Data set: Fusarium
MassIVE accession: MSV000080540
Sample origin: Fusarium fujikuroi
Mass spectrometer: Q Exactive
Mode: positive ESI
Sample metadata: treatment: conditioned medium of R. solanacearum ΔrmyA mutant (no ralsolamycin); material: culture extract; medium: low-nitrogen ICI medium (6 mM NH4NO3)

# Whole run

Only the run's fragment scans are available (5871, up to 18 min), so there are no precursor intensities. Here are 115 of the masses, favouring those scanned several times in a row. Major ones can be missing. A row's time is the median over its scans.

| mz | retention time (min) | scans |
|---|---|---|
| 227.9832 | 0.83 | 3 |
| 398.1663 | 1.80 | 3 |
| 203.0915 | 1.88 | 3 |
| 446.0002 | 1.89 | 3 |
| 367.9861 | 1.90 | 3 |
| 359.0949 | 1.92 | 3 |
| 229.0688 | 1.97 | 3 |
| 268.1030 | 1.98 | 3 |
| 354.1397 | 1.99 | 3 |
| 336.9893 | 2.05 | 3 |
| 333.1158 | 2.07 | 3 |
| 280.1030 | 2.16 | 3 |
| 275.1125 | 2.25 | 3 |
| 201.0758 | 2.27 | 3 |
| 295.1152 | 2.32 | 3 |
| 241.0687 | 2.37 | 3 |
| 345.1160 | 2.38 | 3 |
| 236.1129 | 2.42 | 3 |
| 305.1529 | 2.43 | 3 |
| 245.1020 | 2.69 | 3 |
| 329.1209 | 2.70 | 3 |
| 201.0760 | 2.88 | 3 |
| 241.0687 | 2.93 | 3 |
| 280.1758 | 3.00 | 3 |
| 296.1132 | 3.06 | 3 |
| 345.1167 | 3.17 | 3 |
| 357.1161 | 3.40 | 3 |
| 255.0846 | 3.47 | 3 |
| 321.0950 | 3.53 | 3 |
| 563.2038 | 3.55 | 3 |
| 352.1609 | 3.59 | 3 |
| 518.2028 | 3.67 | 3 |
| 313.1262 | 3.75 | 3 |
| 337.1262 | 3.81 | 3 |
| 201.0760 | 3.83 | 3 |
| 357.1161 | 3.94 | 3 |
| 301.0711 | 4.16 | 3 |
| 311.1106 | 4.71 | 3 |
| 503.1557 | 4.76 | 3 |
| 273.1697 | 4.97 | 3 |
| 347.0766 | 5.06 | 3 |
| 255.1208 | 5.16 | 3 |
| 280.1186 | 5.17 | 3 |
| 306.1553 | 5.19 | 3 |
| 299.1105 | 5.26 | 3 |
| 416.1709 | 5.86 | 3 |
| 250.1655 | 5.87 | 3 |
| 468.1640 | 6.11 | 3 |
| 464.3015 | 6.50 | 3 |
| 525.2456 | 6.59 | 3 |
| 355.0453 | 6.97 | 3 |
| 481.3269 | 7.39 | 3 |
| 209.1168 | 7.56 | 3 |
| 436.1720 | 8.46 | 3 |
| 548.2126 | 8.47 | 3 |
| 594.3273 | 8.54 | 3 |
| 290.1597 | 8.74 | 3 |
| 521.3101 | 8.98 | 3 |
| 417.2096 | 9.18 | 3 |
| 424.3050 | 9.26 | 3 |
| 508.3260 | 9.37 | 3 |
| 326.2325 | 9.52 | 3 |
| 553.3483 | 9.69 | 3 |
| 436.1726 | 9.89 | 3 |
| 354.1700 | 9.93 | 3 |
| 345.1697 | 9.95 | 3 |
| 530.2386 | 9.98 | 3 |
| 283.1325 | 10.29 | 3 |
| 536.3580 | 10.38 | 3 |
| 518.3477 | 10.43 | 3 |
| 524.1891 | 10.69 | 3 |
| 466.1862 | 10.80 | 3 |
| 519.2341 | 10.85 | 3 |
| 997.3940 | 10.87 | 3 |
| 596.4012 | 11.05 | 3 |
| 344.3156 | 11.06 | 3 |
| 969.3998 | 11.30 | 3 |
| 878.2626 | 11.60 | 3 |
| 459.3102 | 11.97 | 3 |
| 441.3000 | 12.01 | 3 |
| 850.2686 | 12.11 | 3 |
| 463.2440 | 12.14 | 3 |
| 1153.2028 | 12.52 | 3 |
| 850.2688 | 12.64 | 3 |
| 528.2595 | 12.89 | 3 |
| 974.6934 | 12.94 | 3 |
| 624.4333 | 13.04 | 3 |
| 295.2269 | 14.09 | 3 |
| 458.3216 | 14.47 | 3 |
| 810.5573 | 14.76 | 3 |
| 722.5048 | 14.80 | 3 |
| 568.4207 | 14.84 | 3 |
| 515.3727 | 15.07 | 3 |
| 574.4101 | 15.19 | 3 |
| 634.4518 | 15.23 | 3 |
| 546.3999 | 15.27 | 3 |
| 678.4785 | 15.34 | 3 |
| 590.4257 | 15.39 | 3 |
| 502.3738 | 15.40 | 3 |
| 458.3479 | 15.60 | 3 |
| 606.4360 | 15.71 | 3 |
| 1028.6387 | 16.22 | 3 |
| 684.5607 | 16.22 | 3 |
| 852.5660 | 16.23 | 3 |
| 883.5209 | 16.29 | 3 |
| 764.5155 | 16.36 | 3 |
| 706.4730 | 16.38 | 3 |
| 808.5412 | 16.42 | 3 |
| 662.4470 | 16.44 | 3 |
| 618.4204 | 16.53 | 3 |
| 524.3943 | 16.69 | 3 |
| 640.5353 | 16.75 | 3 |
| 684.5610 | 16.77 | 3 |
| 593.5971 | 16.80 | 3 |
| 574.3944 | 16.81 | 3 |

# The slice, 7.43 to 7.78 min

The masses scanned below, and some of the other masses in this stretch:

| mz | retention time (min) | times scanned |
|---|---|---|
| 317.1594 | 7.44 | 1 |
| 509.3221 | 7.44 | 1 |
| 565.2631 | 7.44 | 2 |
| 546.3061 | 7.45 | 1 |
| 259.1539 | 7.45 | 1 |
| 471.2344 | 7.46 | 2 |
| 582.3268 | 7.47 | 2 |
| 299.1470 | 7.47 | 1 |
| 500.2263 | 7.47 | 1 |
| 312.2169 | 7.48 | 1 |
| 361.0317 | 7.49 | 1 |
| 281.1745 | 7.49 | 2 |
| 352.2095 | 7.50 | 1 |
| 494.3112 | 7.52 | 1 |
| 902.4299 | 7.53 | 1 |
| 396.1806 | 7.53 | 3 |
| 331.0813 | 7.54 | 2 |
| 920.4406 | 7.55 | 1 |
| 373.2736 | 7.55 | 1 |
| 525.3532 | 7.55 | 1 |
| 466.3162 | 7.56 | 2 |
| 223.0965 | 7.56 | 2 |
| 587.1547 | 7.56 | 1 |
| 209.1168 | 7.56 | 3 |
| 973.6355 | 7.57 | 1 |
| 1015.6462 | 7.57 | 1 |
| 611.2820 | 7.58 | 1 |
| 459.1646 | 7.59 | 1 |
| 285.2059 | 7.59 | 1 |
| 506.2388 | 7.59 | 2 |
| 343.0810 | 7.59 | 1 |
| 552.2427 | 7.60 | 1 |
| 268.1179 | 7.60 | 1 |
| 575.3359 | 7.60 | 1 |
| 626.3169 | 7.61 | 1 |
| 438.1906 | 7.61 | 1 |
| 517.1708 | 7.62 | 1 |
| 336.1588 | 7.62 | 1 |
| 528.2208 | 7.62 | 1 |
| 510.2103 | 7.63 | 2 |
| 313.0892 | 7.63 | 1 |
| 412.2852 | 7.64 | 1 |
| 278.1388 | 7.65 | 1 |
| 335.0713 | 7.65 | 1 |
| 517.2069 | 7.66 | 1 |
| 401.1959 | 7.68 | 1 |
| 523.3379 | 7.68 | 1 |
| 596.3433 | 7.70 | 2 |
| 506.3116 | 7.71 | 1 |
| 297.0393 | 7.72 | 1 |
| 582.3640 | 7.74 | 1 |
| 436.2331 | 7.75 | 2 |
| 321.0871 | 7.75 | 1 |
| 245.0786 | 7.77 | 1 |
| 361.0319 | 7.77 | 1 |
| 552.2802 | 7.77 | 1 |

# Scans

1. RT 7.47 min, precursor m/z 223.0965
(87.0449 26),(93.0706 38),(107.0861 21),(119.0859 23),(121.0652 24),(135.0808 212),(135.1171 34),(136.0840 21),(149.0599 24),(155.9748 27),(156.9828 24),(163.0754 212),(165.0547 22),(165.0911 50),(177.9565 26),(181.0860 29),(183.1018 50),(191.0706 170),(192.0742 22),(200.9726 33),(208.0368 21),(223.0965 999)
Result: Ion formula C12H15O4+; adduct and structure open.
Peak assignments: 223.0965 C12H15O4+ (precursor); 191.0706 C11H11O3+ (loss of CH4O); 181.0860 C10H13O3+ (loss of C2H2O); 165.0911 C10H13O2+ (loss of C2H2O2); 165.0547 C9H9O3+ (loss of C3H6O); 163.0754 C10H11O2+ (loss of C2H4O2); 149.0599 C9H9O2+ (loss of C3H6O2); 135.1171 C10H15+ (loss of C2O4); 135.0808 C9H11O+ (loss of C3H4O3); 121.0652 C8H9O+ (loss of C4H6O3); 119.0859 C9H11+ (loss of C3H4O4); 107.0861 C8H11+ (loss of C4H4O4); 93.0706 C7H9+ (loss of C5H6O4); 87.0449 C4H7O2+ (loss of C8H8O2)

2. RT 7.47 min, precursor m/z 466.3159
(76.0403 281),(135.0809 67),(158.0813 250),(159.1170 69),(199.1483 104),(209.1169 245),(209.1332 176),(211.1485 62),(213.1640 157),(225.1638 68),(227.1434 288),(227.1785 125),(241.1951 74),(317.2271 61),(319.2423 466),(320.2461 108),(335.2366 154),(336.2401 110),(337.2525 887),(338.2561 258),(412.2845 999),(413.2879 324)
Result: C26H43NO6, [M+H]+: glycocholic acid or an isomer (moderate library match). C(CC(C)C1CCC2C3C(O)CC4CC(O)CCC4(C)C3CC(O)C12C)C(=O)NCC(=O)O.
Peak assignments: 412.2845 C26H38NO3+ (loss of 3 H2O); 337.2525 C24H33O+; 319.2423 C24H31+; 241.1951 C18H25+; 227.1434 C16H19O+; 225.1638 C17H21+; 213.1640 C16H21+; 211.1485 C16H19+; 209.1332 C16H17+; 199.1483 C15H19+; 159.1170 C12H15+; 158.0813 C7H12NO3+; 76.0403 C2H6NO2+

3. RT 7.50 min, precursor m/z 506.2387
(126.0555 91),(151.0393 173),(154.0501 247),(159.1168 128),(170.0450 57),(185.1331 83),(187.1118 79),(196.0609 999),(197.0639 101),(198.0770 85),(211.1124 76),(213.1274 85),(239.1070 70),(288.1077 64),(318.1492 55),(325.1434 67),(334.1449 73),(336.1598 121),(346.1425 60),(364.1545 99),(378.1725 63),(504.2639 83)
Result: Ion C26H36NO9+, likely [M+H]+ of C26H35NO9; structure open.
Peak assignments: 378.1725 C23H24NO4+; 325.1434 C20H21O4+ (loss of C6H15NO5); 288.1077 C12H18NO7+; 239.1070 C16H15O2+; 213.1274 C15H17O+; 211.1124 C15H15O+; 198.0770 C9H12NO4+; 196.0609 C9H10NO4+; 187.1118 C13H15O+; 185.1331 C14H17+; 170.0450 C7H8NO4+; 159.1168 C12H15+; 154.0501 C7H8NO3+; 151.0393 C8H7O3+; 126.0555 C6H8NO2+

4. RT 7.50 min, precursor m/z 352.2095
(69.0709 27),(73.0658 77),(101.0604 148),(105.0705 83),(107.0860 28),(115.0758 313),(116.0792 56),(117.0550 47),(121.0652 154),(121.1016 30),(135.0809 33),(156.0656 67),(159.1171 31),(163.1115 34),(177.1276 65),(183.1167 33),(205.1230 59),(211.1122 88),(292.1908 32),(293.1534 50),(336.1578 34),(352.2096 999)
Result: Ion C17H31NNaO5+, likely [M+Na]+ of C17H31NO5; structure open. Another ion of the same compound would help confirm this.
Peak assignments: 352.2096 C17H31NNaO5+ (precursor); 211.1122 C15H15O+; 183.1167 C14H15+; 177.1276 C12H17O+; 163.1115 C11H15O+; 159.1171 C12H15+; 156.0656 C7H10NO3+ (loss of C10H21NaO2); 135.0809 C9H11O+; 121.1016 C9H13+; 121.0652 C8H9O+; 117.0550 C5H9O3+; 115.0758 C6H11O2+; 107.0860 C8H11+; 105.0705 C8H9+; 101.0604 C5H9O2+; 73.0658 C4H9O+; 69.0709 C5H9+

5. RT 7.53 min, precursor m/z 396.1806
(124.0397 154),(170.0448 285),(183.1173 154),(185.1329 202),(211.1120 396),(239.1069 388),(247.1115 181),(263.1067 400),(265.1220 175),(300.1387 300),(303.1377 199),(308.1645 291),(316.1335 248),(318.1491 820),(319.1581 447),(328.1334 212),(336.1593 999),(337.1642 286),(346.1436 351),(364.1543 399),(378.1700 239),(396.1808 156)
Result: Ion formula C23H26NO5+; adduct and structure open.
Peak assignments: 396.1808 C23H26NO5+ (precursor); 378.1700 C23H24NO4+ (loss of H2O); 364.1543 C22H22NO4+ (loss of CH4O); 346.1436 C22H20NO3+; 336.1593 C21H22NO3+ (loss of C2H4O2); 328.1334 C22H18NO2+; 319.1581 C21H21NO2+•; 318.1491 C21H20NO2+ (loss of C2H6O3); 316.1335 C21H18NO2+; 308.1645 C20H22NO2+ (loss of C3H4O3); 303.1377 C21H19O2+ (loss of C2H7NO3); 300.1387 C21H18NO+; 263.1067 C18H15O2+ (loss of C5H11NO3); 247.1115 C18H15O+ (loss of C5H11NO4); 239.1069 C16H15O2+ (loss of C7H11NO3); 211.1120 C15H15O+ (loss of C8H11NO4); 185.1329 C14H17+; 183.1173 C14H15+; 170.0448 C7H8NO4+; 124.0397 C6H6NO2+

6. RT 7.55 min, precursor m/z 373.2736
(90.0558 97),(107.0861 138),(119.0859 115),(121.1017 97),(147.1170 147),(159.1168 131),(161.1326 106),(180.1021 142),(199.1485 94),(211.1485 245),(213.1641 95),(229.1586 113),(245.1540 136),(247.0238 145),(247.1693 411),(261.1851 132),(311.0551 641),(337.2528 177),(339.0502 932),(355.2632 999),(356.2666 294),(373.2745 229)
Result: Tentative composition C24H37O3+. May be an in-source fragment.
Peak assignments: 373.2745 C24H37O3+ (precursor); 355.2632 C24H35O2+ (loss of H2O); 337.2528 C24H33O+ (loss of 2 H2O); 261.1851 C17H25O2+ (loss of C7H12O); 247.1693 C16H23O2+ (loss of C8H14O); 245.1540 C16H21O2+ (loss of C8H16O); 229.1586 C16H21O+ (loss of C8H16O2); 213.1641 C16H21+ (loss of C8H16O3); 211.1485 C16H19+ (loss of C8H18O3); 199.1485 C15H19+ (loss of C9H18O3); 161.1326 C12H17+; 159.1168 C12H15+; 147.1170 C11H15+; 121.1017 C9H13+; 119.0859 C9H11+; 107.0861 C8H11+

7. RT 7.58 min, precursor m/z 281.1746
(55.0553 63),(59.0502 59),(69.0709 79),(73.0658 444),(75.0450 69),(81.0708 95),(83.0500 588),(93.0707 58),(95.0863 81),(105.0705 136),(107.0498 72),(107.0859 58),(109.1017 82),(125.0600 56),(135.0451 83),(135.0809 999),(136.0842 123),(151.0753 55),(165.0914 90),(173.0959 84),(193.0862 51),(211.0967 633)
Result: Ion C16H25O4+, likely [M+H]+ of C16H24O4; structure open.
Peak assignments: 211.0967 C11H15O4+ (loss of C5H10); 193.0862 C11H13O3+ (loss of C5H12O); 165.0914 C10H13O2+ (loss of C6H12O2); 151.0753 C9H11O2+ (loss of C7H14O2); 135.0809 C9H11O+ (loss of C7H14O3); 135.0451 C8H7O2+ (loss of C8H18O2); 125.0600 C7H9O2+ (loss of C9H16O2); 109.1017 C8H13+ (loss of C8H12O4); 107.0859 C8H11+ (loss of C8H14O4); 107.0498 C7H7O+ (loss of C9H18O3); 105.0705 C8H9+ (loss of C8H16O4); 95.0863 C7H11+ (loss of C9H14O4); 93.0707 C7H9+ (loss of C9H16O4); 83.0500 C5H7O+ (loss of C11H18O3); 81.0708 C6H9+; 75.0450 C3H7O2+; 73.0658 C4H9O+; 69.0709 C5H9+; 59.0502 C3H7O+; 55.0553 C4H7+

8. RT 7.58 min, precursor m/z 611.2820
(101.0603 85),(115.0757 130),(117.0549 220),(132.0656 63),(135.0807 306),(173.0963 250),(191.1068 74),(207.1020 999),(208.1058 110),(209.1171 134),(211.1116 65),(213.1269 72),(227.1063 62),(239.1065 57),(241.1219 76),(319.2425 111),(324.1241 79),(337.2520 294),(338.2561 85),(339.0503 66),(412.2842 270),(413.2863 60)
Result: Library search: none. No confident formula. Small ions: 132.0656 C5H10NO3+, 117.0549 C5H9O3+, 115.0757 C6H11O2+, 101.0603 C5H9O2+.

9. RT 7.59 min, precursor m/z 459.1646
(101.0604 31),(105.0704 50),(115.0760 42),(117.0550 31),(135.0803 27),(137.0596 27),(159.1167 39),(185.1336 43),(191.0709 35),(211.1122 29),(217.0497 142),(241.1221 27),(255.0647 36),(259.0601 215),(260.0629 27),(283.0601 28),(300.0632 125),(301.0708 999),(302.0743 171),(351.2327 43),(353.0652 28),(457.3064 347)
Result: Ion C24H27O9+, likely [M+H]+ of C24H26O9; structure open.
Peak assignments: 301.0708 C16H13O6+ (loss of C8H14O3); 300.0632 C16H12O6+•; 259.0601 C14H11O5+; 217.0497 C12H9O4+; 185.1336 C14H17+; 115.0760 C6H11O2+; 105.0704 C8H9+

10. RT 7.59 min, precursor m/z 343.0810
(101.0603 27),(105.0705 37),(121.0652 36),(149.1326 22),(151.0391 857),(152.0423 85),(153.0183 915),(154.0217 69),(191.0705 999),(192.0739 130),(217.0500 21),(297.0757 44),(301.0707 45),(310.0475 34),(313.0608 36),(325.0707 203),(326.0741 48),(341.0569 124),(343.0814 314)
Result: Ion C18H15O7+, likely [M+H]+ of C18H14O7; structure open.
Peak assignments: 343.0814 C18H15O7+ (precursor); 325.0707 C18H13O6+ (loss of H2O); 301.0707 C16H13O6+ (loss of C2H2O); 297.0757 C17H13O5+ (loss of CH2O2); 191.0705 C11H11O3+ (loss of C7H4O4); 153.0183 C7H5O4+ (loss of C11H10O3); 151.0391 C8H7O3+ (loss of C10H8O4)

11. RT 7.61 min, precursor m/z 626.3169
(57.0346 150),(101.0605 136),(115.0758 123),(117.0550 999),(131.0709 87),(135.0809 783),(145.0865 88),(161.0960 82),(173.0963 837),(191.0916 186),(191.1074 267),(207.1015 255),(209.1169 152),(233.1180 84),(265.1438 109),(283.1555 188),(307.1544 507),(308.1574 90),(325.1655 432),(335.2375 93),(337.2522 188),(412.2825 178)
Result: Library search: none. Candidate ion formulas, none certain: C31H48NO12+, score 0.60. If C31H48NO12+: assigned product ions: 335.2375 C24H31O+, 325.1655 C17H25O6+, 307.1544 C17H23O5+, 283.1555 C15H23O5+, 265.1438 C15H21O4+, 233.1180 C14H17O3+, 207.1015 C12H15O3+, 191.1074 C12H15O2+, 191.0916 C8H15O5+, 173.0963 C12H13O+, 161.0960 C11H13O+, 145.0865 C7H13O3+, 135.0809 C9H11O+, 131.0709 C6H11O3+, 117.0550 C5H9O3+, 115.0758 C6H11O2+, 101.0605 C5H9O2+, 57.0346 C3H5O+.

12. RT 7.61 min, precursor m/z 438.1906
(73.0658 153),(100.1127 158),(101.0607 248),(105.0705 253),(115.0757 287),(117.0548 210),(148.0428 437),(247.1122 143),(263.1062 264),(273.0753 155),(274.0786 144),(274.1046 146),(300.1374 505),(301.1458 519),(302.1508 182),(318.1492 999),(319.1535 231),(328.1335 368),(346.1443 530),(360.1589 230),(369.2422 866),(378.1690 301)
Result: Tentative composition C25H28NO6+.
Peak assignments: 360.1589 C20H24O6+•; 346.1443 C22H20NO3+ (loss of C3H8O3); 328.1335 C22H18NO2+; 318.1492 C21H20NO2+ (loss of C4H8O4); 301.1458 C18H21O4+ (loss of C7H7NO2); 300.1374 C18H20O4+•; 247.1122 C18H15O+ (loss of C7H13NO5); 117.0548 C5H9O3+; 115.0757 C6H11O2+; 105.0705 C8H9+; 101.0607 C5H9O2+; 100.1127 C6H14N+; 73.0658 C4H9O+

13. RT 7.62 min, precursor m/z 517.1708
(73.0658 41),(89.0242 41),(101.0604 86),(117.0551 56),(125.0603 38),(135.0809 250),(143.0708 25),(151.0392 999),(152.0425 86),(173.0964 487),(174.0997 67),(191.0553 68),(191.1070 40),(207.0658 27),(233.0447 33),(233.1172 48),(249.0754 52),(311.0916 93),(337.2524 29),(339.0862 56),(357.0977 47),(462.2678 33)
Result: Tentative composition C26H29O11+.
Peak assignments: 357.0977 C19H17O7+ (loss of C7H12O4); 339.0862 C19H15O6+ (loss of C7H14O5); 311.0916 C18H15O5+; 233.1172 C14H17O3+; 191.0553 C7H11O6+; 173.0964 C12H13O+; 151.0392 C8H7O3+; 135.0809 C9H11O+; 117.0551 C5H9O3+; 101.0604 C5H9O2+; 89.0242 C3H5O3+; 73.0658 C4H9O+

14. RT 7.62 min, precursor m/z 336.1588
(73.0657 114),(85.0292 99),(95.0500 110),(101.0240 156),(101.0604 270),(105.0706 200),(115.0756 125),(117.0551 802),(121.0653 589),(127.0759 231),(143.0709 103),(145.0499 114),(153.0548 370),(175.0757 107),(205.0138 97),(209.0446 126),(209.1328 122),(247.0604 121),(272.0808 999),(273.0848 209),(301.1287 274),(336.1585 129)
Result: Tentative composition C21H22NO3+. May be an in-source fragment.
Peak assignments: 336.1585 C21H22NO3+ (precursor); 209.1328 C16H17+ (loss of C5H5NO3); 175.0757 C11H11O2+ (loss of C10H11NO); 153.0548 C8H9O3+ (loss of C13H13N); 143.0709 C7H11O3+ (loss of C14H11N); 127.0759 C7H11O2+; 121.0653 C8H9O+; 117.0551 C5H9O3+; 115.0756 C6H11O2+; 105.0706 C8H9+; 101.0604 C5H9O2+; 101.0240 C4H5O3+; 95.0500 C6H7O+; 85.0292 C4H5O2+; 73.0657 C4H9O+

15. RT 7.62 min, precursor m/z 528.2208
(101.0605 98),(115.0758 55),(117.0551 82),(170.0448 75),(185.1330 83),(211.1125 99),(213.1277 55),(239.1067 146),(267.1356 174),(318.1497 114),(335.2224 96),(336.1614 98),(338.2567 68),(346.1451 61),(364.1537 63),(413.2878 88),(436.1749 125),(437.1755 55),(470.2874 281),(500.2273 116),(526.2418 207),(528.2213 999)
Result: Ion C26H35NNaO9+, likely [M+Na]+ of C26H35NO9; structure open. Another ion of the same compound would help confirm this.
Peak assignments: 528.2213 C26H35NNaO9+ (precursor); 500.2273 C25H35NNaO8+ (loss of CO); 436.1749 C23H27NNaO6+ (loss of C3H8O3); 364.1537 C20H23NNaO4+ (loss of C6H12O5); 336.1614 C21H22NO3+; 335.2224 C20H31O4+ (loss of C6H4NNaO5); 267.1356 C16H20NaO2+; 239.1067 C16H15O2+; 213.1277 C15H17O+; 211.1125 C15H15O+; 185.1330 C14H17+; 170.0448 C7H8NO4+; 117.0551 C5H9O3+; 115.0758 C6H11O2+; 101.0605 C5H9O2+

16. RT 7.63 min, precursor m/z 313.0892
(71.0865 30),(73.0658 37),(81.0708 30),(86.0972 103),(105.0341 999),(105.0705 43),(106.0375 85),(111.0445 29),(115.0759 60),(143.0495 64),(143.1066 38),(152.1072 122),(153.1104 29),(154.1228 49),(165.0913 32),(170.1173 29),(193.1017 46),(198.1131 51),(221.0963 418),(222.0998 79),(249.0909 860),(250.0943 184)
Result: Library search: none. No confident formula. Small ions: 115.0759 C6H11O2+, 86.0972 C5H12N+.

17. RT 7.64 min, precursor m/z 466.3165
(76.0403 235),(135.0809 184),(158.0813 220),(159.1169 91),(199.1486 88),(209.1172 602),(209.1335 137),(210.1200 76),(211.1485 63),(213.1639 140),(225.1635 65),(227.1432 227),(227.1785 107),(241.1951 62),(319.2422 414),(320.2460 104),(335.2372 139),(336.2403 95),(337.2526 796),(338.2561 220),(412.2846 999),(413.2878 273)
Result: [M+H]+ of C26H43NO6. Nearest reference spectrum glycocholic acid, CC(CCC(=O)NCC(=O)O)C1CCC2C3C(O)CC4CC(O)CCC4(C)C3CC(O)C12C; the fit is partial, so an isomer is as likely. The isomer glycohyocholic acid (CC(CCC(=O)NCC(=O)O)C1CCC2C3C(O)C(O)C4CC(O)CCC4(C)C3CCC12C) fits about as well.
Peak assignments: 412.2846 C26H38NO3+ (loss of 3 H2O); 337.2526 C24H33O+; 319.2422 C24H31+; 241.1951 C18H25+; 227.1432 C16H19O+; 213.1639 C16H21+; 211.1485 C16H19+; 209.1335 C16H17+; 199.1486 C15H19+; 159.1169 C12H15+; 158.0813 C7H12NO3+; 76.0403 C2H6NO2+

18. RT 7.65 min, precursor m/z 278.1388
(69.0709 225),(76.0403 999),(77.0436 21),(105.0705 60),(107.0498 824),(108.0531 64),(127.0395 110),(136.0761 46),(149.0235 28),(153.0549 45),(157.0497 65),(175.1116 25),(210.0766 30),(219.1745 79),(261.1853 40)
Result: Tentatively CC(C)=CCOc1ccc(CC(=O)NCC(=O)O)cc1 (C15H19NO4, [M+H]+).
Structure candidates for C15H19NO4 [M+H]+, most likely first: CC(C)=CCOc1ccc(CC(=O)NCC(=O)O)cc1: 57%; none of these: 43%
Peak assignments: 157.0497 C7H9O4+ (loss of C8H11N); 153.0549 C8H9O3+ (loss of C7H11NO); 136.0761 C8H10NO+ (loss of C7H10O3); 127.0395 C6H7O3+ (loss of C9H13NO); 107.0498 C7H7O+ (loss of C8H13NO3); 105.0705 C8H9+ (loss of C7H11NO4); 76.0403 C2H6NO2+; 69.0709 C5H9+

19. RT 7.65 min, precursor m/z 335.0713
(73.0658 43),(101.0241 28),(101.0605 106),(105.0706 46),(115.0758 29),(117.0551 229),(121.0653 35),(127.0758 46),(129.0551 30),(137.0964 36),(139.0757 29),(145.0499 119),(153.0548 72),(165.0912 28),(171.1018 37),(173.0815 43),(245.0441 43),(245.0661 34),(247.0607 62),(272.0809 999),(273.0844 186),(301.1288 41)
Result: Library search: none. Candidate ion formulas, none certain: C13H20O6PS+, score 0.29. Small ions: 117.0551 C5H9O3+, 101.0605 C5H9O2+.

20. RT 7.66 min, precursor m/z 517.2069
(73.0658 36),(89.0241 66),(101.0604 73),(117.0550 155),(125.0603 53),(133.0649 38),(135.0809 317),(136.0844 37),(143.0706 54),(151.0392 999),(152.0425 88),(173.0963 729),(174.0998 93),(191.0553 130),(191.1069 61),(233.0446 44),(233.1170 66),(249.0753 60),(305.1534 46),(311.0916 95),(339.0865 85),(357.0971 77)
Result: Ion C27H33O10+, likely [M+H]+ of C27H32O10; structure open.
Peak assignments: 357.0971 C19H17O7+ (loss of C8H16O3); 339.0865 C19H15O6+ (loss of C8H18O4); 311.0916 C18H15O5+; 305.1534 C21H21O2+; 233.0446 C12H9O5+; 191.1069 C12H15O2+; 191.0553 C7H11O6+; 173.0963 C12H13O+; 151.0392 C8H7O3+; 143.0706 C7H11O3+; 135.0809 C9H11O+; 125.0603 C7H9O2+; 117.0550 C5H9O3+; 101.0604 C5H9O2+; 89.0241 C3H5O3+

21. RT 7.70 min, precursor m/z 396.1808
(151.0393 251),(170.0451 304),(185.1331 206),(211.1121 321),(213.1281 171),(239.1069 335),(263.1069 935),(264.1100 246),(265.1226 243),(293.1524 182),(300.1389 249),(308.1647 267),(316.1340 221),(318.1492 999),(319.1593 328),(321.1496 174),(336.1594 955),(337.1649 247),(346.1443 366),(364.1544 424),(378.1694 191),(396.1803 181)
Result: Ion formula C23H26NO5+; adduct and structure open.
Peak assignments: 396.1803 C23H26NO5+ (precursor); 364.1544 C22H22NO4+ (loss of CH4O); 346.1443 C22H20NO3+; 336.1594 C21H22NO3+ (loss of C2H4O2); 321.1496 C21H21O3+ (loss of C2H5NO2); 319.1593 C21H21NO2+•; 318.1492 C21H20NO2+ (loss of C2H6O3); 316.1340 C21H18NO2+; 308.1647 C20H22NO2+ (loss of C3H4O3); 300.1389 C21H18NO+; 265.1226 C18H17O2+ (loss of C5H9NO3); 263.1069 C18H15O2+ (loss of C5H11NO3); 239.1069 C16H15O2+ (loss of C7H11NO3); 213.1281 C15H17O+ (loss of C8H9NO4); 211.1121 C15H15O+ (loss of C8H11NO4); 185.1331 C14H17+; 170.0451 C7H8NO4+; 151.0393 C8H7O3+

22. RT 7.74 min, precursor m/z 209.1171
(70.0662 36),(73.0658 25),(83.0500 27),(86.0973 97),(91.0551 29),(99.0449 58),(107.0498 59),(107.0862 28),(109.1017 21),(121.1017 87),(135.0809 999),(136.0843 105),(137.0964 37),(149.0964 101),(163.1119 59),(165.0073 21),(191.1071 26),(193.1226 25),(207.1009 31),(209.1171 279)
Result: Ion formula C12H17O3+; adduct and structure open.
Peak assignments: 209.1171 C12H17O3+ (precursor); 163.1119 C11H15O+ (loss of CH2O2); 149.0964 C10H13O+ (loss of C2H4O2); 135.0809 C9H11O+ (loss of C3H6O2); 121.1017 C9H13+ (loss of C3H4O3); 107.0498 C7H7O+ (loss of C5H10O2); 99.0449 C5H7O2+ (loss of C7H10O)

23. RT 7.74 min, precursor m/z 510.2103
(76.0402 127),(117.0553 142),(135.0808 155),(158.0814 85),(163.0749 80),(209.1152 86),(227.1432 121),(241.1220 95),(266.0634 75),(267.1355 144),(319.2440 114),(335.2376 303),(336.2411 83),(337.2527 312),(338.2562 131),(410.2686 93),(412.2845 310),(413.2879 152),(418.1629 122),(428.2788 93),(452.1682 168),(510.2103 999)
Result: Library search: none. No confident formula. Small ions: 135.0808 C9H11O+, 117.0553 C5H9O3+, 76.0402 C2H6NO2+.

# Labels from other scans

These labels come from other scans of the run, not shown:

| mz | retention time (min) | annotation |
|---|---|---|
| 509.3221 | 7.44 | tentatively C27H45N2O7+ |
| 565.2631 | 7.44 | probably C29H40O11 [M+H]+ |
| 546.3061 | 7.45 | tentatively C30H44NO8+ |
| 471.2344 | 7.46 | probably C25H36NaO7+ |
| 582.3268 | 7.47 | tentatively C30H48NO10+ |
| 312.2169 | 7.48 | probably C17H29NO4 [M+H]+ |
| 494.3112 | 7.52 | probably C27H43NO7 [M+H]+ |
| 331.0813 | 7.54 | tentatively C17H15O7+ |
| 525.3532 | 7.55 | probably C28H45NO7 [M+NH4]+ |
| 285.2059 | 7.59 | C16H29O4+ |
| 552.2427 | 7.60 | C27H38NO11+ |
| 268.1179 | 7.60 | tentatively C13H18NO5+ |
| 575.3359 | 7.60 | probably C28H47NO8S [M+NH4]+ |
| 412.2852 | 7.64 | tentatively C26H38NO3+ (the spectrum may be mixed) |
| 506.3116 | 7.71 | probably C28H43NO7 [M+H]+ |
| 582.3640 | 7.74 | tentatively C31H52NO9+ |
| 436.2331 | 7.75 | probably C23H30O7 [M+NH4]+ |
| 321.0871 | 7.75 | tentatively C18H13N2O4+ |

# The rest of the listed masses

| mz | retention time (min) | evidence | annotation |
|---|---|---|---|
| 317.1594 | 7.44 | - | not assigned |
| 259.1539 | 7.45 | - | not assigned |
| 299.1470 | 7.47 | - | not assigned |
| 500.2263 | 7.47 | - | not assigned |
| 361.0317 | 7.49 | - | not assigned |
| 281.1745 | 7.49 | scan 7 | probably C16H24O4 [M+H]+ |
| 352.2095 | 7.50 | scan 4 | probably C17H31NO5 [M+Na]+ |
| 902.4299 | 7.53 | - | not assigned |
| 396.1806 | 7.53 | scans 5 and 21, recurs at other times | C23H26NO5+ (perhaps background, or a peak's tail) |
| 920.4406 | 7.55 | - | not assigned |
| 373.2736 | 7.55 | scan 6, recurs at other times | tentatively C24H37O3+ (perhaps background, or a peak's tail) |
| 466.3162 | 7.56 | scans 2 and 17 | tentatively glycocholic acid or an isomer, C26H43NO6 [M+H]+ |
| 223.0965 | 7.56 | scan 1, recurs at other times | C12H15O4+ (perhaps background, or a peak's tail) |
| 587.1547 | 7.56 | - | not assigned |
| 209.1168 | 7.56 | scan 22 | C12H17O3+ |
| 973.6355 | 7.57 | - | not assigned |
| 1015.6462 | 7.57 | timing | probably [2M+H]+ of the molecule that gives 525.3532 (C28H45NO7) |
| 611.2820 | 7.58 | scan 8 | not assigned |
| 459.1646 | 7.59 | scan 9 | probably C24H26O9 [M+H]+ |
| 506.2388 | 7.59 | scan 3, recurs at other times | probably C26H35NO9 [M+H]+ (perhaps background, or a peak's tail) |
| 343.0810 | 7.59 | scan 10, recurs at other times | probably C18H14O7 [M+H]+ (perhaps background, or a peak's tail) |
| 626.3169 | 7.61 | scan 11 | not assigned |
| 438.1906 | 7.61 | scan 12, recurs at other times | tentatively C25H28NO6+ (perhaps background, or a peak's tail) |
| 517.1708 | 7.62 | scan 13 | tentatively C26H29O11+ |
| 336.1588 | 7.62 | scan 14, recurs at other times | tentatively C21H22NO3+ (perhaps background, or a peak's tail) |
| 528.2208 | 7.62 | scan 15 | probably C26H35NO9 [M+Na]+ |
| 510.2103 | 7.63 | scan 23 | not assigned |
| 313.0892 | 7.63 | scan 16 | not assigned |
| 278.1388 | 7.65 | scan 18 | tentatively CC(C)=CCOc1ccc(CC(=O)NCC(=O)O)cc1, C15H19NO4 [M+H]+ |
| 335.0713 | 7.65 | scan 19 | not assigned |
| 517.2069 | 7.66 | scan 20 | probably C27H32O10 [M+H]+ |
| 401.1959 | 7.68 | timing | probably [M+H-H2O]+ of the molecule that gives 436.2331 (C23H30O7) |
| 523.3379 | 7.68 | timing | probably [M+NH4]+ of the molecule that gives 506.3116 (C28H43NO7) |
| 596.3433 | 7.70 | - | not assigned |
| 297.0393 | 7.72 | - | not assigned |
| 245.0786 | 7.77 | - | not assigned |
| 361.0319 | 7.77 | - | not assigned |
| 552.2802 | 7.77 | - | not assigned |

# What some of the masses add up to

- At 7.55 min, 2 masses probably come from one molecule, C28H45NO7: 525.3532 [M+NH4]+ and 1015.6462 [2M+H]+.
- At 7.71 min, 2 masses probably come from one molecule, C28H43NO7: 506.3116 [M+H]+ and 523.3379 [M+NH4]+.
- At 7.75 min, 2 masses probably come from one molecule, C23H30O7: 436.2331 [M+NH4]+ and 401.1959 [M+H-H2O]+.